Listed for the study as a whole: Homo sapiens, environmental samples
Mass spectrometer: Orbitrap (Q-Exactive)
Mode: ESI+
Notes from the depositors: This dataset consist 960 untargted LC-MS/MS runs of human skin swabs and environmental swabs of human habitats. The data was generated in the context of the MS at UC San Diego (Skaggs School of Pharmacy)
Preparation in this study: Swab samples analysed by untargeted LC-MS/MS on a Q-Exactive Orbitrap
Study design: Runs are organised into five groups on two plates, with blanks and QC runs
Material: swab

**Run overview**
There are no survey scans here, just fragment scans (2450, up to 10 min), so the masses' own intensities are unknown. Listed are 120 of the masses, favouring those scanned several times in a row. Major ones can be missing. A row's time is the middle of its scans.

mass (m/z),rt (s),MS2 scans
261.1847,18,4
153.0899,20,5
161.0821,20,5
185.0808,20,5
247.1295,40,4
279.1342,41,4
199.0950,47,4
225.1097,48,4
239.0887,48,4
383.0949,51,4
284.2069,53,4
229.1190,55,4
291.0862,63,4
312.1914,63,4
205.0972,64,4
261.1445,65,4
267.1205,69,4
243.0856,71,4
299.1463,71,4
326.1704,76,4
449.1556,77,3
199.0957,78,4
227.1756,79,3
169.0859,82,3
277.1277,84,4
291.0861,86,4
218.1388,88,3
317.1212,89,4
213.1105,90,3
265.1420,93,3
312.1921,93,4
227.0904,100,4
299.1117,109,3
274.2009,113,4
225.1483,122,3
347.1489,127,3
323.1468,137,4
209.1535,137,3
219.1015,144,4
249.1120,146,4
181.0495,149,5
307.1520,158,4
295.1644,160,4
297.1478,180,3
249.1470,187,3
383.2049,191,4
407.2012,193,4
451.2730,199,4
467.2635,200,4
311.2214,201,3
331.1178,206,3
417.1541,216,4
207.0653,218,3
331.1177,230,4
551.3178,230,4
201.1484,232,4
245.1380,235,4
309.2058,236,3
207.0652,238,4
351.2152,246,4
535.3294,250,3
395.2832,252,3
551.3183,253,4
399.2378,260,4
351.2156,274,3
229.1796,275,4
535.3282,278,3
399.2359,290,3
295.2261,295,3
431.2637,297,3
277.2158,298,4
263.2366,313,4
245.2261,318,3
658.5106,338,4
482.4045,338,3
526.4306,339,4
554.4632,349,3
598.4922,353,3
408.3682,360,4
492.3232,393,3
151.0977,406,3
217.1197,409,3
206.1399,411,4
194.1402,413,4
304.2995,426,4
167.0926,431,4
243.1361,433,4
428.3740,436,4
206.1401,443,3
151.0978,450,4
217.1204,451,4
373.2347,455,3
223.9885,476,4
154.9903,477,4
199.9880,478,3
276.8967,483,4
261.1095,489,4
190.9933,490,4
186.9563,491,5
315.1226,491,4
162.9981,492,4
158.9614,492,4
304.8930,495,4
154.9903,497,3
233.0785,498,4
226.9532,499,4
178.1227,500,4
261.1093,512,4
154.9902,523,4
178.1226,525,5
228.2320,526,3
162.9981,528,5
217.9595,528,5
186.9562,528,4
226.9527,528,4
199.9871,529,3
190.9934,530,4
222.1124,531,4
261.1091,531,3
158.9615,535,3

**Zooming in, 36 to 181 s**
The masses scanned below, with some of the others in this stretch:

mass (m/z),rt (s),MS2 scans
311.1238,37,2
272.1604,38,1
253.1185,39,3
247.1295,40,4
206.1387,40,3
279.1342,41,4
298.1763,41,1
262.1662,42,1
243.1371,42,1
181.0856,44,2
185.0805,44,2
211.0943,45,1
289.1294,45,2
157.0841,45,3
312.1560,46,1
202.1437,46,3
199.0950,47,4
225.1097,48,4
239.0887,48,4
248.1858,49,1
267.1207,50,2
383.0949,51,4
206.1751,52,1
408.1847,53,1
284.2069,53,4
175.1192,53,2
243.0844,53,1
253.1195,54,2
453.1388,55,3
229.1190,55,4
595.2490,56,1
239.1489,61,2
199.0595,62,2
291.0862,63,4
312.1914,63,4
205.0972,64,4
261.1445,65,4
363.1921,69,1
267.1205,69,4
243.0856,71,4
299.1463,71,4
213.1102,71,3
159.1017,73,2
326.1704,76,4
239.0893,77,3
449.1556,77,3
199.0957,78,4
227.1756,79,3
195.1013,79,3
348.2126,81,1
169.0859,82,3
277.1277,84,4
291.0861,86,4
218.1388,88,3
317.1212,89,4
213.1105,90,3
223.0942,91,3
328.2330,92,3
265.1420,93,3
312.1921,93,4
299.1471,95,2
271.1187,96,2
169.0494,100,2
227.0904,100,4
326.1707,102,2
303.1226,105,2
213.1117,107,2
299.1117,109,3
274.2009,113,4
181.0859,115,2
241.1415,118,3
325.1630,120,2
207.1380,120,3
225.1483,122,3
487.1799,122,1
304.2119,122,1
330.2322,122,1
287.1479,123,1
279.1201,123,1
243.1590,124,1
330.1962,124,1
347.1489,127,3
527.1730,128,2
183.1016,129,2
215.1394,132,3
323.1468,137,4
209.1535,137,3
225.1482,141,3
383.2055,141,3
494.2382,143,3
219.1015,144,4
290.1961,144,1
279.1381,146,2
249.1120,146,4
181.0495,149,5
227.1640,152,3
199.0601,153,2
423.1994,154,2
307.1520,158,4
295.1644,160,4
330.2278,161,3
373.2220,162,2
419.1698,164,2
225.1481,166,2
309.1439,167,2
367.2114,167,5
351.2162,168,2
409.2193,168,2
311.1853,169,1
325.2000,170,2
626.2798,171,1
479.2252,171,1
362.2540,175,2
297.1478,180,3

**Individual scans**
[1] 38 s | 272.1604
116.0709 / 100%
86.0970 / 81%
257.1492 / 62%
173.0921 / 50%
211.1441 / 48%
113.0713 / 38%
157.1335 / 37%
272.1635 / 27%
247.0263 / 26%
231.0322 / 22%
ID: Composition C12H22N3O4+; not identified further. Confidence 1.00.
Peak formulas, by exact mass:
86.0970: C5H12N+
113.0713: C5H9N2O+
116.0709: C5H10NO2+
157.1335: C8H17N2O+
173.0921: C7H13N2O3+
211.1441: C11H19N2O2+
272.1635: C12H22N3O4+ precursor

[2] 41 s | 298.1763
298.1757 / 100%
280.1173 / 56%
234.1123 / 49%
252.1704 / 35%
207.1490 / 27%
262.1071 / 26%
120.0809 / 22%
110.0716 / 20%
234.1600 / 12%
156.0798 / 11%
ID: Ion formula probably C14H24N3O4+. Another ion of the same compound would help confirm this. Confidence 0.51.
Peak formulas, by exact mass:
110.0716: C5H8N3+
120.0809: C8H10N+
207.1490: C12H19N2O+
234.1123: C13H16NO3+
234.1600: C13H20N3O+
252.1704: C13H22N3O2+
298.1757: C14H24N3O4+ precursor

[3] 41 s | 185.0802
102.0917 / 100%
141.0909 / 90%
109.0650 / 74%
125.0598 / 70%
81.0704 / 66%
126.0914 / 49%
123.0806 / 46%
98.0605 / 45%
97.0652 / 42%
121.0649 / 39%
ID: Likely formula C9H12O4 ([M+H]+, ion C9H13O4+). Confidence 0.80.
Candidates for C9H12O4 [M+H]+, with the chance of each:
Vanylglycol, COc1cc(C(O)CO)ccc1O: 0.16
none of these: 0.84
Peak formulas, by exact mass:
81.0704: C6H9+
97.0652: C6H9O+
109.0650: C7H9O+
121.0649: C8H9O+
125.0598: C7H9O2+
141.0909: C8H13O2+

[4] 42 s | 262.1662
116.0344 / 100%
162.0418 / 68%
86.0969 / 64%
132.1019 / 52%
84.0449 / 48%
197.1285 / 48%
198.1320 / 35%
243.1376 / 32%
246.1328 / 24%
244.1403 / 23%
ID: Likely formula C12H23NO5 ([M+H]+, ion C12H24NO5+). Confidence 0.82. Class: Carboxylic acids and derivatives. A better scan would help confirm this.
Peak formulas, by exact mass:
84.0449: C4H6NO+
86.0969: C5H12N+
116.0344: C4H6NO3+
132.1019: C6H14NO2+
246.1328: C11H20NO5+

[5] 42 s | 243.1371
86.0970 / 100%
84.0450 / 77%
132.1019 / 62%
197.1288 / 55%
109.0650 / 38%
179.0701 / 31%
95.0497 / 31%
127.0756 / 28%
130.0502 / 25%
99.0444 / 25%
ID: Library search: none. No formula scored well. Small ions: 127.0756 C7H11O2+, 109.0650 C7H9O+, 99.0444 C5H7O2+, 95.0497 C6H7O+, 86.0970 C5H12N+. Possible markers: 86.0970 (leucine or isoleucine immonium).

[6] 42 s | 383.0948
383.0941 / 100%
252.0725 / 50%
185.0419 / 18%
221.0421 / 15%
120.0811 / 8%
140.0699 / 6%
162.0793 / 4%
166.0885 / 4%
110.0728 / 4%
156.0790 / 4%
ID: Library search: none. No formula scored well. Mass differences fit C6H10O5 to 221.0421. Small ions: 120.0811 C8H10N+. Possible markers: 120.0811 (phenylalanine immonium).

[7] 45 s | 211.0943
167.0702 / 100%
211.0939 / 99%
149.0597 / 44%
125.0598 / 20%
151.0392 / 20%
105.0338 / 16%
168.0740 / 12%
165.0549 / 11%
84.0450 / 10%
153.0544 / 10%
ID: Ion formula probably C9H16NaO4+. A better scan would help confirm this.

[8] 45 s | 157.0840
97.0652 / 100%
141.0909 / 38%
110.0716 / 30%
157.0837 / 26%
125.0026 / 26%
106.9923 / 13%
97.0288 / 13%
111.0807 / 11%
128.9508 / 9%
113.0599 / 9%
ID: Ion formula probably C6H14NaO3+. The call may need more than this one scan.

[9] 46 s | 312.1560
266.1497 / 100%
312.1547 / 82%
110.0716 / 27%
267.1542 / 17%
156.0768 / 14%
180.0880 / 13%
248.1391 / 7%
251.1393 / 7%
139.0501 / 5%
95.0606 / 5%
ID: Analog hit: a known compound | CCCC(C)NC(Cc1cnc[nH]1)C(=O)O | [M+H]+ | delta +86.0004 | +C3H2O3. So [M+H]+ of C14H21N3O5. The link is tentative.
Peak formulas, by exact mass:
95.0606: C5H7N2+
110.0716: C5H8N3+
156.0768: C6H10N3O2+
266.1497: C13H20N3O3+
312.1547: C14H22N3O5+ precursor

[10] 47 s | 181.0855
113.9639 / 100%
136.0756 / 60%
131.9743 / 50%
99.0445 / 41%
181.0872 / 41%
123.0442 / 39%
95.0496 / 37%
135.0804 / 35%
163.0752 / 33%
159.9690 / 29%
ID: Ion formula probably C10H13O3+. Confidence 0.67.
Peak formulas, by exact mass:
95.0496: C6H7O+
99.0445: C5H7O2+
123.0442: C7H7O2+
135.0804: C9H11O+
163.0752: C10H11O2+
181.0872: C10H13O3+ precursor

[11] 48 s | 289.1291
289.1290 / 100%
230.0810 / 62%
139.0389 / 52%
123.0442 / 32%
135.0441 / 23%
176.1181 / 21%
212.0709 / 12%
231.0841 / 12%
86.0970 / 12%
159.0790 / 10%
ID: Likely formula C14H16N4O3 ([M+H]+, ion C14H17N4O3+). Confidence 0.75.
Peak formulas, by exact mass:
86.0970: C5H12N+
123.0442: C7H7O2+
135.0441: C8H7O2+
139.0389: C7H7O3+
159.0790: C9H9N3+•
176.1181: C10H14N3+
212.0709: C13H10NO2+
230.0810: C13H12NO3+
289.1290: C14H17N4O3+ precursor

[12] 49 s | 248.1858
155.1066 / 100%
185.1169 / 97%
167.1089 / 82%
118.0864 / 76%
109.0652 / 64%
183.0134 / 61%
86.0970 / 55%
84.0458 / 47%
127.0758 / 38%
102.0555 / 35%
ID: Ion formula probably C12H26NO4+.

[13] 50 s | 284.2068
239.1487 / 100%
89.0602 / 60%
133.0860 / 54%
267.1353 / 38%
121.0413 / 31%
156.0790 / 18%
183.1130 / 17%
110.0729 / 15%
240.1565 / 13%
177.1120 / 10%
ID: Likely formula C12H26O6 ([M+NH4]+, ion C12H30NO6+). Confidence 0.86. Class: Organooxygen compounds. A better scan would help confirm this.
Candidates for C12H26O6 [M+NH4]+, with the chance of each:
3,6,9,12,15-Pentaoxaheptadecan-1-ol, CCOCCOCCOCCOCCOCCO: 0.49
none of these: 0.51
Peak formulas, by exact mass:
89.0602: C4H9O2+
133.0860: C6H13O3+
239.1487: C10H23O6+

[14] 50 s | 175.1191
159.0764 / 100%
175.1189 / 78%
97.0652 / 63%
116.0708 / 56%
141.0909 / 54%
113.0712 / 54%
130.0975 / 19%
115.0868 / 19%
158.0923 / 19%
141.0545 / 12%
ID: Likely formula C6H14N4O2 ([M+H]+, ion C6H15N4O2+).

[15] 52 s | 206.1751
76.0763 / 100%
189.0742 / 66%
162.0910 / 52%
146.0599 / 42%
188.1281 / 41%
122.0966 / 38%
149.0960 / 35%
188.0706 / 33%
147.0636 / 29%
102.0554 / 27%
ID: Ion formula probably C10H24NO3+. A better scan would help confirm this. Much of the strong signal is not assigned to this ion.

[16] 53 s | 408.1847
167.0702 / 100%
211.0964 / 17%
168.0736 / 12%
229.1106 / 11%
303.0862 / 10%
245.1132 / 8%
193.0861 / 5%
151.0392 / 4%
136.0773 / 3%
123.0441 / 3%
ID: [M+NH4]+ of C17H26O10; a weak lead is COc1cc(CC(O)CO)cc(OC)c1OC1OC(CO)C(O)C(O)C1O or something close to it. Confidence 0.52.
Peak formulas, by exact mass:
151.0392: C8H7O3+
167.0702: C9H11O3+
193.0861: C11H13O3+
211.0964: C11H15O4+
229.1106: C14H15NO2+•

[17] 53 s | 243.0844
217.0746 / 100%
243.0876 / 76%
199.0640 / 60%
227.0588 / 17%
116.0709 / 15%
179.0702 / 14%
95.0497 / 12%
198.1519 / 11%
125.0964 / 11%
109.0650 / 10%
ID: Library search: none. No formula scored well.

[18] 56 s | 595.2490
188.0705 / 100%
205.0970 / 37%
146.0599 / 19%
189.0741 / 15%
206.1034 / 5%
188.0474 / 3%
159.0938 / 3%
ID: Ion formula probably C28H39N2O12+. Another ion of the same compound would help confirm this. Confidence 0.63.
Peak formulas, by exact mass:
146.0599: C9H8NO+
188.0705: C11H10NO2+
205.0970: C11H13N2O2+
206.1034: C8H16NO5+

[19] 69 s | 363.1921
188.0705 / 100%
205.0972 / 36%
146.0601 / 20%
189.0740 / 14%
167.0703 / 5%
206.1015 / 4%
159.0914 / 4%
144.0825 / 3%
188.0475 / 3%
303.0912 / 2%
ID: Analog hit: Trp-C7:0 | CCCCCCC(=O)NC(Cc1c[nH]c2ccccc12)C(=O)O | [M+H]+ | delta +46.0055 | +CH2O2. Likely C19H26N2O5, observed as [M+H]+. Treat the relationship as a lead only.
Peak formulas, by exact mass:
146.0601: C9H8NO+
159.0914: C10H11N2+
188.0705: C11H10NO2+
205.0972: C11H13N2O2+

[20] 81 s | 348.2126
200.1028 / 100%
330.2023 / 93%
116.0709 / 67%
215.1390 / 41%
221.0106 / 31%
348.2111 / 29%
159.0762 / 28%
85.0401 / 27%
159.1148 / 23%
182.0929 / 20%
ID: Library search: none. Formula candidates: C15H30N3O6+, score 0.57. If right, neutral C15H29N3O6, [M+H]+. If C15H30N3O6+: fragment formulas: 330.2023 C15H28N3O5+, 215.1390 C10H19N2O3+, 200.1028 C8H14N3O3+, 182.0929 C8H12N3O2+, 159.0762 C6H11N2O3+, 116.0709 C5H10NO2+, 85.0401 C3H5N2O+. Mass differences fit H2O to 330.2023.

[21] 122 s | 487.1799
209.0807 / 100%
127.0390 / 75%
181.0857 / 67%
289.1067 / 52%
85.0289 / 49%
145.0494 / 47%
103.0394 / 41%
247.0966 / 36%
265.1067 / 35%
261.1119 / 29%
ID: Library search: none. No formula scored well. Small ions: 103.0394 C4H7O3+, 85.0289 C4H5O2+.

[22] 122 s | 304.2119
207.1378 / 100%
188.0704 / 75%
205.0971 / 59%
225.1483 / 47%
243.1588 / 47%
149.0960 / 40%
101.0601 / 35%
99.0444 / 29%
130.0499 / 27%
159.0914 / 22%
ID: Ion formula probably C15H30NO5+. A better scan would help confirm this. Confidence 0.80.
Peak formulas, by exact mass:
99.0444: C5H7O2+
101.0601: C5H9O2+
149.0960: C10H13O+
207.1378: C13H19O2+
225.1483: C13H21O3+
243.1588: C13H23O4+

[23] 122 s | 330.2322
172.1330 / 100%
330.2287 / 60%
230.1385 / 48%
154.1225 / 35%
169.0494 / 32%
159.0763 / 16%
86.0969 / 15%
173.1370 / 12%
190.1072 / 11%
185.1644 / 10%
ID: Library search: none. No formula scored well. Small ions: 86.0969 C5H12N+. Possible markers: 86.0969 (leucine or isoleucine immonium).

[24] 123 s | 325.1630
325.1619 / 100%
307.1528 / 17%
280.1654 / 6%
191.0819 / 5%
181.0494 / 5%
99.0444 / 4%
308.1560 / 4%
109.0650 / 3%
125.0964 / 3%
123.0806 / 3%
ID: Likely formula C15H26O6 ([M+Na]+, ion C15H26NaO6+). A better scan would help confirm this. Confidence 0.75.
Peak formulas, by exact mass:
99.0444: C5H7O2+
109.0650: C7H9O+
307.1528: C15H24NaO5+
325.1619: C15H26NaO6+ precursor

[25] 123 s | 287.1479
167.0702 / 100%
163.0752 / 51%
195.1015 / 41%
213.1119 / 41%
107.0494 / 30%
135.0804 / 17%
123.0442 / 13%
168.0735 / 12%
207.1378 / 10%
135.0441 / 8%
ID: Likely formula C14H22O6 ([M+H]+, ion C14H23O6+). Confidence 0.88.
Candidates for C14H22O6 [M+H]+, with the chance of each:
COc1cc(CCCO)cc(OC)c1OC(CO)CO: 0.14
none of these: 0.86
Peak formulas, by exact mass:
107.0494: C7H7O+
123.0442: C7H7O2+
135.0441: C8H7O2+
135.0804: C9H11O+
167.0702: C9H11O3+
195.1015: C11H15O3+
207.1378: C13H19O2+
213.1119: C11H17O4+

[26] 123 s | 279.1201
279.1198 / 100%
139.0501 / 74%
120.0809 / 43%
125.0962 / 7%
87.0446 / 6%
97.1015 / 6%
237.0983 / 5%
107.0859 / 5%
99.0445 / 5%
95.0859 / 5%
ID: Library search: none. No formula scored well. Small ions: 120.0809 C8H10N+, 107.0859 C8H11+, 99.0445 C5H7O2+, 97.1015 C7H13+, 95.0859 C7H11+, 87.0446 C4H7O2+. Possible markers: 120.0809 (phenylalanine immonium).

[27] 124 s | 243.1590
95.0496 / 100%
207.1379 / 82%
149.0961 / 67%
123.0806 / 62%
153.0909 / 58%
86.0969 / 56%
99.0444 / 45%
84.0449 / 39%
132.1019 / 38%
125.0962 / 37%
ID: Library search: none. No formula scored well. Mass differences fit 2 H2O to 207.1379. Small ions: 99.0444 C5H7O2+, 95.0496 C6H7O+, 86.0969 C5H12N+. Possible markers: 86.0969 (leucine or isoleucine immonium).

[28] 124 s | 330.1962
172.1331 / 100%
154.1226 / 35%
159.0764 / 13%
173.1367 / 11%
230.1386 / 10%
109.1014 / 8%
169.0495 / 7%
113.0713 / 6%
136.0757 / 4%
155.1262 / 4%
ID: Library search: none. No formula scored well. Small ions: 113.0713 C5H9N2O+, 109.1014 C8H13+.

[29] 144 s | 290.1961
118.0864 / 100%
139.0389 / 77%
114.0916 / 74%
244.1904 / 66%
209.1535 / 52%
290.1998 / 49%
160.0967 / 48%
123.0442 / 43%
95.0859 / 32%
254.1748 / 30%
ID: Likely formula C14H27NO5 ([M+H]+, ion C14H28NO5+). Confidence 0.91.
Peak formulas, by exact mass:
95.0859: C7H11+
114.0916: C6H12NO+
118.0864: C5H12NO2+
123.0442: C7H7O2+
139.0389: C7H7O3+
160.0967: C7H14NO3+
209.1535: C13H21O2+
244.1904: C13H26NO3+
254.1748: C14H24NO3+
290.1998: C14H28NO5+ precursor

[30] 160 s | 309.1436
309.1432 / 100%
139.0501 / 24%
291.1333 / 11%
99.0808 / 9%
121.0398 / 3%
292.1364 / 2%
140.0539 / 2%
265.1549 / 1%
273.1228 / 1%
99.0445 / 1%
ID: C15H21N2O5+ fits the precursor's mass; [M+H]+ of C15H20N2O5. Structure not assigned.
Peak formulas, by exact mass:
99.0445: C5H7O2+
99.0808: C6H11O+
121.0398: C6H5N2O+
139.0501: C6H7N2O2+
265.1549: C14H21N2O3+
273.1228: C15H17N2O3+
291.1333: C15H19N2O4+
309.1432: C15H21N2O5+ precursor

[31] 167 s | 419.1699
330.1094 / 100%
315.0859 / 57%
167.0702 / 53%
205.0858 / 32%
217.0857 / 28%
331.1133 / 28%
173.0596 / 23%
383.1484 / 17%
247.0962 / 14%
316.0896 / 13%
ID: Likely syringaresinol, COc1cc(C2OCC3C(c4cc(OC)c(O)c(OC)c4)OCC23)cc(OC)c1O or a close isomer (C22H26O8, [M+H]+). Confidence 0.80.
Candidates for C22H26O8 [M+H]+, with the chance of each:
syringaresinol, COc1cc(C2OCC3C(c4cc(OC)c(O)c(OC)c4)OCC23)cc(OC)c1O: 0.44
none of these: 0.56
Peak formulas, by exact mass:
167.0702: C9H11O3+
173.0596: C11H9O2+
205.0858: C12H13O3+
217.0857: C13H13O3+
247.0962: C14H15O4+
315.0859: C17H15O6+
330.1094: C18H18O6+•
383.1484: C22H23O6+

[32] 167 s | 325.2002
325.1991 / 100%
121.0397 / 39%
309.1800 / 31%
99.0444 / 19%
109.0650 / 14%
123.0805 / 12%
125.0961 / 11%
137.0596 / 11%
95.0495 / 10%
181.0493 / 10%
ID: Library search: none. No formula scored well. Small ions: 109.0650 C7H9O+, 99.0444 C5H7O2+, 95.0495 C6H7O+.

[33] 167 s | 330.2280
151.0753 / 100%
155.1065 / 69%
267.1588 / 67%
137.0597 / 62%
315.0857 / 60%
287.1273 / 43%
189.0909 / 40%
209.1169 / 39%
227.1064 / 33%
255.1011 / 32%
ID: Likely formula C17H28O5 ([M+NH4]+, ion C17H32NO5+). A better scan would help confirm this. Confidence 0.72.
Peak formulas, by exact mass:
137.0597: C8H9O2+
151.0753: C9H11O2+
155.1065: C9H15O2+
267.1588: C15H23O4+

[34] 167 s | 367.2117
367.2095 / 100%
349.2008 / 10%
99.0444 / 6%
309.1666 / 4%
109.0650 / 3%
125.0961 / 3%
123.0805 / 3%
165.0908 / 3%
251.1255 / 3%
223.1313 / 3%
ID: Ion formula probably C18H32NaO6+. Confidence 0.77.
Peak formulas, by exact mass:
99.0444: C5H7O2+
109.0650: C7H9O+
165.0908: C10H13O2+
223.1313: C11H20NaO3+
251.1255: C12H20NaO4+
309.1666: C15H26NaO5+
367.2095: C18H32NaO6+ precursor

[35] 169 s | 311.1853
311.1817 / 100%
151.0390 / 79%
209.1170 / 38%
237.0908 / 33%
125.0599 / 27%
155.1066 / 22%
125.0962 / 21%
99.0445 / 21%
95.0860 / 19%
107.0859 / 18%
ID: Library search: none. No formula scored well. Small ions: 125.0599 C7H9O2+, 107.0859 C8H11+, 99.0445 C5H7O2+, 95.0860 C7H11+.

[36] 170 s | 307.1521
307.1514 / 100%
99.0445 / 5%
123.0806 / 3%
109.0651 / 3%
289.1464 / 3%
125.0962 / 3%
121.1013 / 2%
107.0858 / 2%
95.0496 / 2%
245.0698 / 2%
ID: Likely formula C15H24O5 ([M+Na]+, ion C15H24NaO5+). Confidence 0.86.
Peak formulas, by exact mass:
95.0496: C6H7O+
99.0445: C5H7O2+
107.0858: C8H11+
109.0651: C7H9O+
121.1013: C9H13+
307.1514: C15H24NaO5+ precursor

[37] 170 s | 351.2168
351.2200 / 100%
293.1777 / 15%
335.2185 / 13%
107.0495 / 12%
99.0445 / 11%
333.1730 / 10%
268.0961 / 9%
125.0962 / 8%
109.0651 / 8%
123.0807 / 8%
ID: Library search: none. No formula scored well. Small ions: 109.0651 C7H9O+, 107.0495 C7H7O+, 99.0445 C5H7O2+.

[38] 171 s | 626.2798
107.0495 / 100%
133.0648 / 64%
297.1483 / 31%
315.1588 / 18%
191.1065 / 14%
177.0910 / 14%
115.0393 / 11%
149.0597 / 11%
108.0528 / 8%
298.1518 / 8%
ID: Likely formula C30H40O13 ([M+NH4]+, ion C30H44NO13+). Confidence 1.00. Class: Diarylheptanoids.
Candidates for C30H40O13 [M+NH4]+, with the chance of each:
O=C(CCc1ccc(O)cc1)CC(CCc1ccc(O)cc1)OC1OC(CO)C(O)C(O)C1OC1OCC(O)(CO)C1O: 0.05
O=C(CCc1ccc(O)cc1)CC(CCc1ccc(O)cc1)OC1OC(COC2OC(CO)C(O)C2O)C(O)C(O)C1O: 0.04
O=C(CCc1ccc(O)cc1)CC(CCc1ccc(O)cc1)OC1OC(COC2OCC(O)(CO)C2O)C(O)C(O)C1O: 0.04
O=C(CCc1ccc(O)cc1)CC(CCc1ccc(O)cc1)OC1OCC(O)C(OC2OC(CO)C(O)C(O)C2O)C1O: 0.03
none of these: 0.84
Peak formulas, by exact mass:
107.0495: C7H7O+
115.0393: C5H7O3+
133.0648: C9H9O+
149.0597: C9H9O2+
177.0910: C11H13O2+
191.1065: C12H15O2+
297.1483: C19H21O3+
315.1588: C19H23O4+

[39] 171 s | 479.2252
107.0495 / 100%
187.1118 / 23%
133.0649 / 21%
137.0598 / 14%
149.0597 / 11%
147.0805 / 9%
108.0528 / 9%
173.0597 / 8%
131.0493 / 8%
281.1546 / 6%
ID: [M+H]+ of C25H34O9; a weak lead is OCC1OC(OC(CCc2ccc(O)cc2)CC(O)CCc2ccc(O)cc2)C(O)C(O)C1O or something close to it. Confidence 0.52.
Candidates for C25H34O9 [M+H]+, with the chance of each:
OCC1OC(OC(CCc2ccc(O)cc2)CC(O)CCc2ccc(O)cc2)C(O)C(O)C1O: 0.19
none of these: 0.81
Peak formulas, by exact mass:
107.0495: C7H7O+
131.0493: C9H7O+
133.0649: C9H9O+
137.0598: C8H9O2+
147.0805: C10H11O+
149.0597: C9H9O2+
173.0597: C11H9O2+
187.1118: C13H15O+
281.1546: C19H21O2+

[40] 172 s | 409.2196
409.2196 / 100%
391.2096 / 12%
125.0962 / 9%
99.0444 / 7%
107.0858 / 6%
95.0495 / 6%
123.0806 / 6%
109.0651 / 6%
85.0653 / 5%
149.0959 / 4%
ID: Likely formula C20H34O7 ([M+Na]+, ion C20H34NaO7+). Confidence 0.86.
Peak formulas, by exact mass:
85.0653: C5H9O+
95.0495: C6H7O+
99.0444: C5H7O2+
107.0858: C8H11+
109.0651: C7H9O+
149.0959: C10H13O+
391.2096: C20H32NaO6+
409.2196: C20H34NaO7+ precursor

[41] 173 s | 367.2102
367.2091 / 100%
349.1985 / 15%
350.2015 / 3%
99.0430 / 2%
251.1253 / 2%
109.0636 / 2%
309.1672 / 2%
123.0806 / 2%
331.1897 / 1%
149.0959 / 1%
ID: Ion formula probably C18H32NaO6+. Confidence 0.77.
Peak formulas, by exact mass:
149.0959: C10H13O+
251.1253: C12H20NaO4+
309.1672: C15H26NaO5+
349.1985: C18H30NaO5+
367.2091: C18H32NaO6+ precursor

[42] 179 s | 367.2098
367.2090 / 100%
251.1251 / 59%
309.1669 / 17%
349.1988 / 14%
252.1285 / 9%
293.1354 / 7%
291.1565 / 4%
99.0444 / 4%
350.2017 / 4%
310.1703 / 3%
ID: Likely formula C18H32O6 ([M+Na]+, ion C18H32NaO6+). Another ion of the same compound would help confirm this. Confidence 0.88.
Peak formulas, by exact mass:
99.0444: C5H7O2+
251.1251: C12H20NaO4+
291.1565: C15H24NaO4+
293.1354: C14H22NaO5+
309.1669: C15H26NaO5+
349.1988: C18H30NaO5+
367.2090: C18H32NaO6+ precursor

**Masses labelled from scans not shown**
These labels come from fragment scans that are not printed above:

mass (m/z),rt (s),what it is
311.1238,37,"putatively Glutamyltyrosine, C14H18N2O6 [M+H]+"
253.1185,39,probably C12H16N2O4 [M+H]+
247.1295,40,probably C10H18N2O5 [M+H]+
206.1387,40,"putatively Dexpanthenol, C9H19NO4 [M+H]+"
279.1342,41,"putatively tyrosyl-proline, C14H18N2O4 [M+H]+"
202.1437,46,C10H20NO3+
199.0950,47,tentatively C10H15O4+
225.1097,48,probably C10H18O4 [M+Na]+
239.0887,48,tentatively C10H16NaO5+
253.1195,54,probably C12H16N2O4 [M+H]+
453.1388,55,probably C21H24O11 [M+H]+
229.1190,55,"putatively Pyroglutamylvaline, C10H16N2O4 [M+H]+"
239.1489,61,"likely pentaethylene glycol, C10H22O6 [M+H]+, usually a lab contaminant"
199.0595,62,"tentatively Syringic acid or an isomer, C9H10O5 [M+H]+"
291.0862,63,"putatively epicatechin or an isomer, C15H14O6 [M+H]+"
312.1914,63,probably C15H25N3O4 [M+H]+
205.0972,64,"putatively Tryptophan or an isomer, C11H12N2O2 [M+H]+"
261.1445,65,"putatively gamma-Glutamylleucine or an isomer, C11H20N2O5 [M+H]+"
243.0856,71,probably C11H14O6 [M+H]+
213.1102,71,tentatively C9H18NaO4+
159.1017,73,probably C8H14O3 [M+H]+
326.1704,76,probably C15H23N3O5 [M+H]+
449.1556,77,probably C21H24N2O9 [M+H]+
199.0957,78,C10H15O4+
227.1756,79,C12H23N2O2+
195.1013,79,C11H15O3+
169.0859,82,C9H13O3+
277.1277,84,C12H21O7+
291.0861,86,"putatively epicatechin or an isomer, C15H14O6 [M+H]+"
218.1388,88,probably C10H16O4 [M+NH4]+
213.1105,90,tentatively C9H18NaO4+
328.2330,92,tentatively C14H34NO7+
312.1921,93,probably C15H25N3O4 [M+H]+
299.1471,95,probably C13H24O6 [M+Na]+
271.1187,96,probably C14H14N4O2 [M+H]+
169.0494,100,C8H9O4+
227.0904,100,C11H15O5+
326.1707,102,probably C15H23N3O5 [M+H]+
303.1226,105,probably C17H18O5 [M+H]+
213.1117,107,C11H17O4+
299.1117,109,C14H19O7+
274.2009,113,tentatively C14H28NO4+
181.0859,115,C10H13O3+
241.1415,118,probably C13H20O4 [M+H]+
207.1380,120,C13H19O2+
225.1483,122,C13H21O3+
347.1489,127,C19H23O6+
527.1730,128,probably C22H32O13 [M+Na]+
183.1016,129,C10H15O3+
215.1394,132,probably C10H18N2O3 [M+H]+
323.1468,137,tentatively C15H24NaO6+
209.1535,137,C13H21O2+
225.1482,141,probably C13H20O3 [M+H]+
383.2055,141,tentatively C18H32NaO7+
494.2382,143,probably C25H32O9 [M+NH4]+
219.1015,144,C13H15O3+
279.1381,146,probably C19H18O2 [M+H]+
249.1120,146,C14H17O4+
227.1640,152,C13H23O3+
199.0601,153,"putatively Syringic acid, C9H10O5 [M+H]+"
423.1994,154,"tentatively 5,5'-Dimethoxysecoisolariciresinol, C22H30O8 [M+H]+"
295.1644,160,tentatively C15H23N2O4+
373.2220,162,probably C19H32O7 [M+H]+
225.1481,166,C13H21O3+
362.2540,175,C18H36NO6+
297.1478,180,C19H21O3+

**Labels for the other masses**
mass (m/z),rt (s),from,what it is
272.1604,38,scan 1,C12H22N3O4+
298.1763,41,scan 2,tentatively C14H24N3O4+
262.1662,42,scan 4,probably C12H23NO5 [M+H]+
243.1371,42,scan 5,not assigned
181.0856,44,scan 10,tentatively C10H13O3+
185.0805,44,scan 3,probably C9H12O4 [M+H]+
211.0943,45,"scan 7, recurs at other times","tentatively C9H16NaO4+ (perhaps background, or a peak's tail)"
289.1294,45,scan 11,probably C14H16N4O3 [M+H]+
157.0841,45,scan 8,tentatively C6H14NaO3+
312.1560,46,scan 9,probably C14H21N3O5 [M+H]+
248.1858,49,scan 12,tentatively C12H26NO4+
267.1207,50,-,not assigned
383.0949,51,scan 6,not assigned
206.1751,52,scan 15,tentatively C10H24NO3+ (the spectrum may be mixed)
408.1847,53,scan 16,"tentatively COc1cc(CC(O)CO)cc(OC)c1OC1OC(CO)C(O)C(O)C1O or an isomer, C17H26O10 [M+NH4]+"
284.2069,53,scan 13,probably C12H26O6 [M+NH4]+
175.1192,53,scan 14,probably C6H14N4O2 [M+H]+
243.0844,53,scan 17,not assigned
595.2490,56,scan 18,tentatively C28H39N2O12+
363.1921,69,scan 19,probably C19H26N2O5 [M+H]+
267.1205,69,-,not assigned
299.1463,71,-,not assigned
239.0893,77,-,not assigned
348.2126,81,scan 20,not assigned
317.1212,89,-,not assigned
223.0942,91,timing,probably [M+Na]+ of the molecule that gives 218.1388 (C10H16O4)
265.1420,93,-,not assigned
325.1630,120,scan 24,probably C15H26O6 [M+Na]+
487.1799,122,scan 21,not assigned
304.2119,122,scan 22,tentatively C15H30NO5+
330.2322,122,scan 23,not assigned
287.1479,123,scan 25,probably C14H22O6 [M+H]+
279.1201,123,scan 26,not assigned
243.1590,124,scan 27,not assigned
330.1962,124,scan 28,not assigned
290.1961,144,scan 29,probably C14H27NO5 [M+H]+
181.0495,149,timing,probably [M+H-H2O]+ of the molecule that gives 199.0601 (putatively Syringic acid)
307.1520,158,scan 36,probably C15H24O5 [M+Na]+
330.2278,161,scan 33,probably C17H28O5 [M+NH4]+
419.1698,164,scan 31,"likely syringaresinol or an isomer, C22H26O8 [M+H]+"
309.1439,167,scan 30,probably C15H20N2O5 [M+H]+
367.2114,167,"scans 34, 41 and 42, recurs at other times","probably C18H32O6 [M+Na]+ (perhaps background, or a peak's tail)"
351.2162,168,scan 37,not assigned
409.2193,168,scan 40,probably C20H34O7 [M+Na]+
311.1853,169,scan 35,not assigned
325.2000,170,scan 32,not assigned
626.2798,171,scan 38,probably C30H40O13 [M+NH4]+
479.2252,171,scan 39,"tentatively OCC1OC(OC(CCc2ccc(O)cc2)CC(O)CCc2ccc(O)cc2)C(O)C(O)C1O or an isomer, C25H34O9 [M+H]+"

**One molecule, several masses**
- At 88 s, 2 masses probably come from one molecule, C10H16O4: 218.1388 [M+NH4]+ and 223.0942 [M+Na]+.
- At 153 s, 2 masses probably come from one molecule, putatively Syringic acid (C9H10O5): 199.0601 [M+H]+ and 181.0495 [M+H-H2O]+.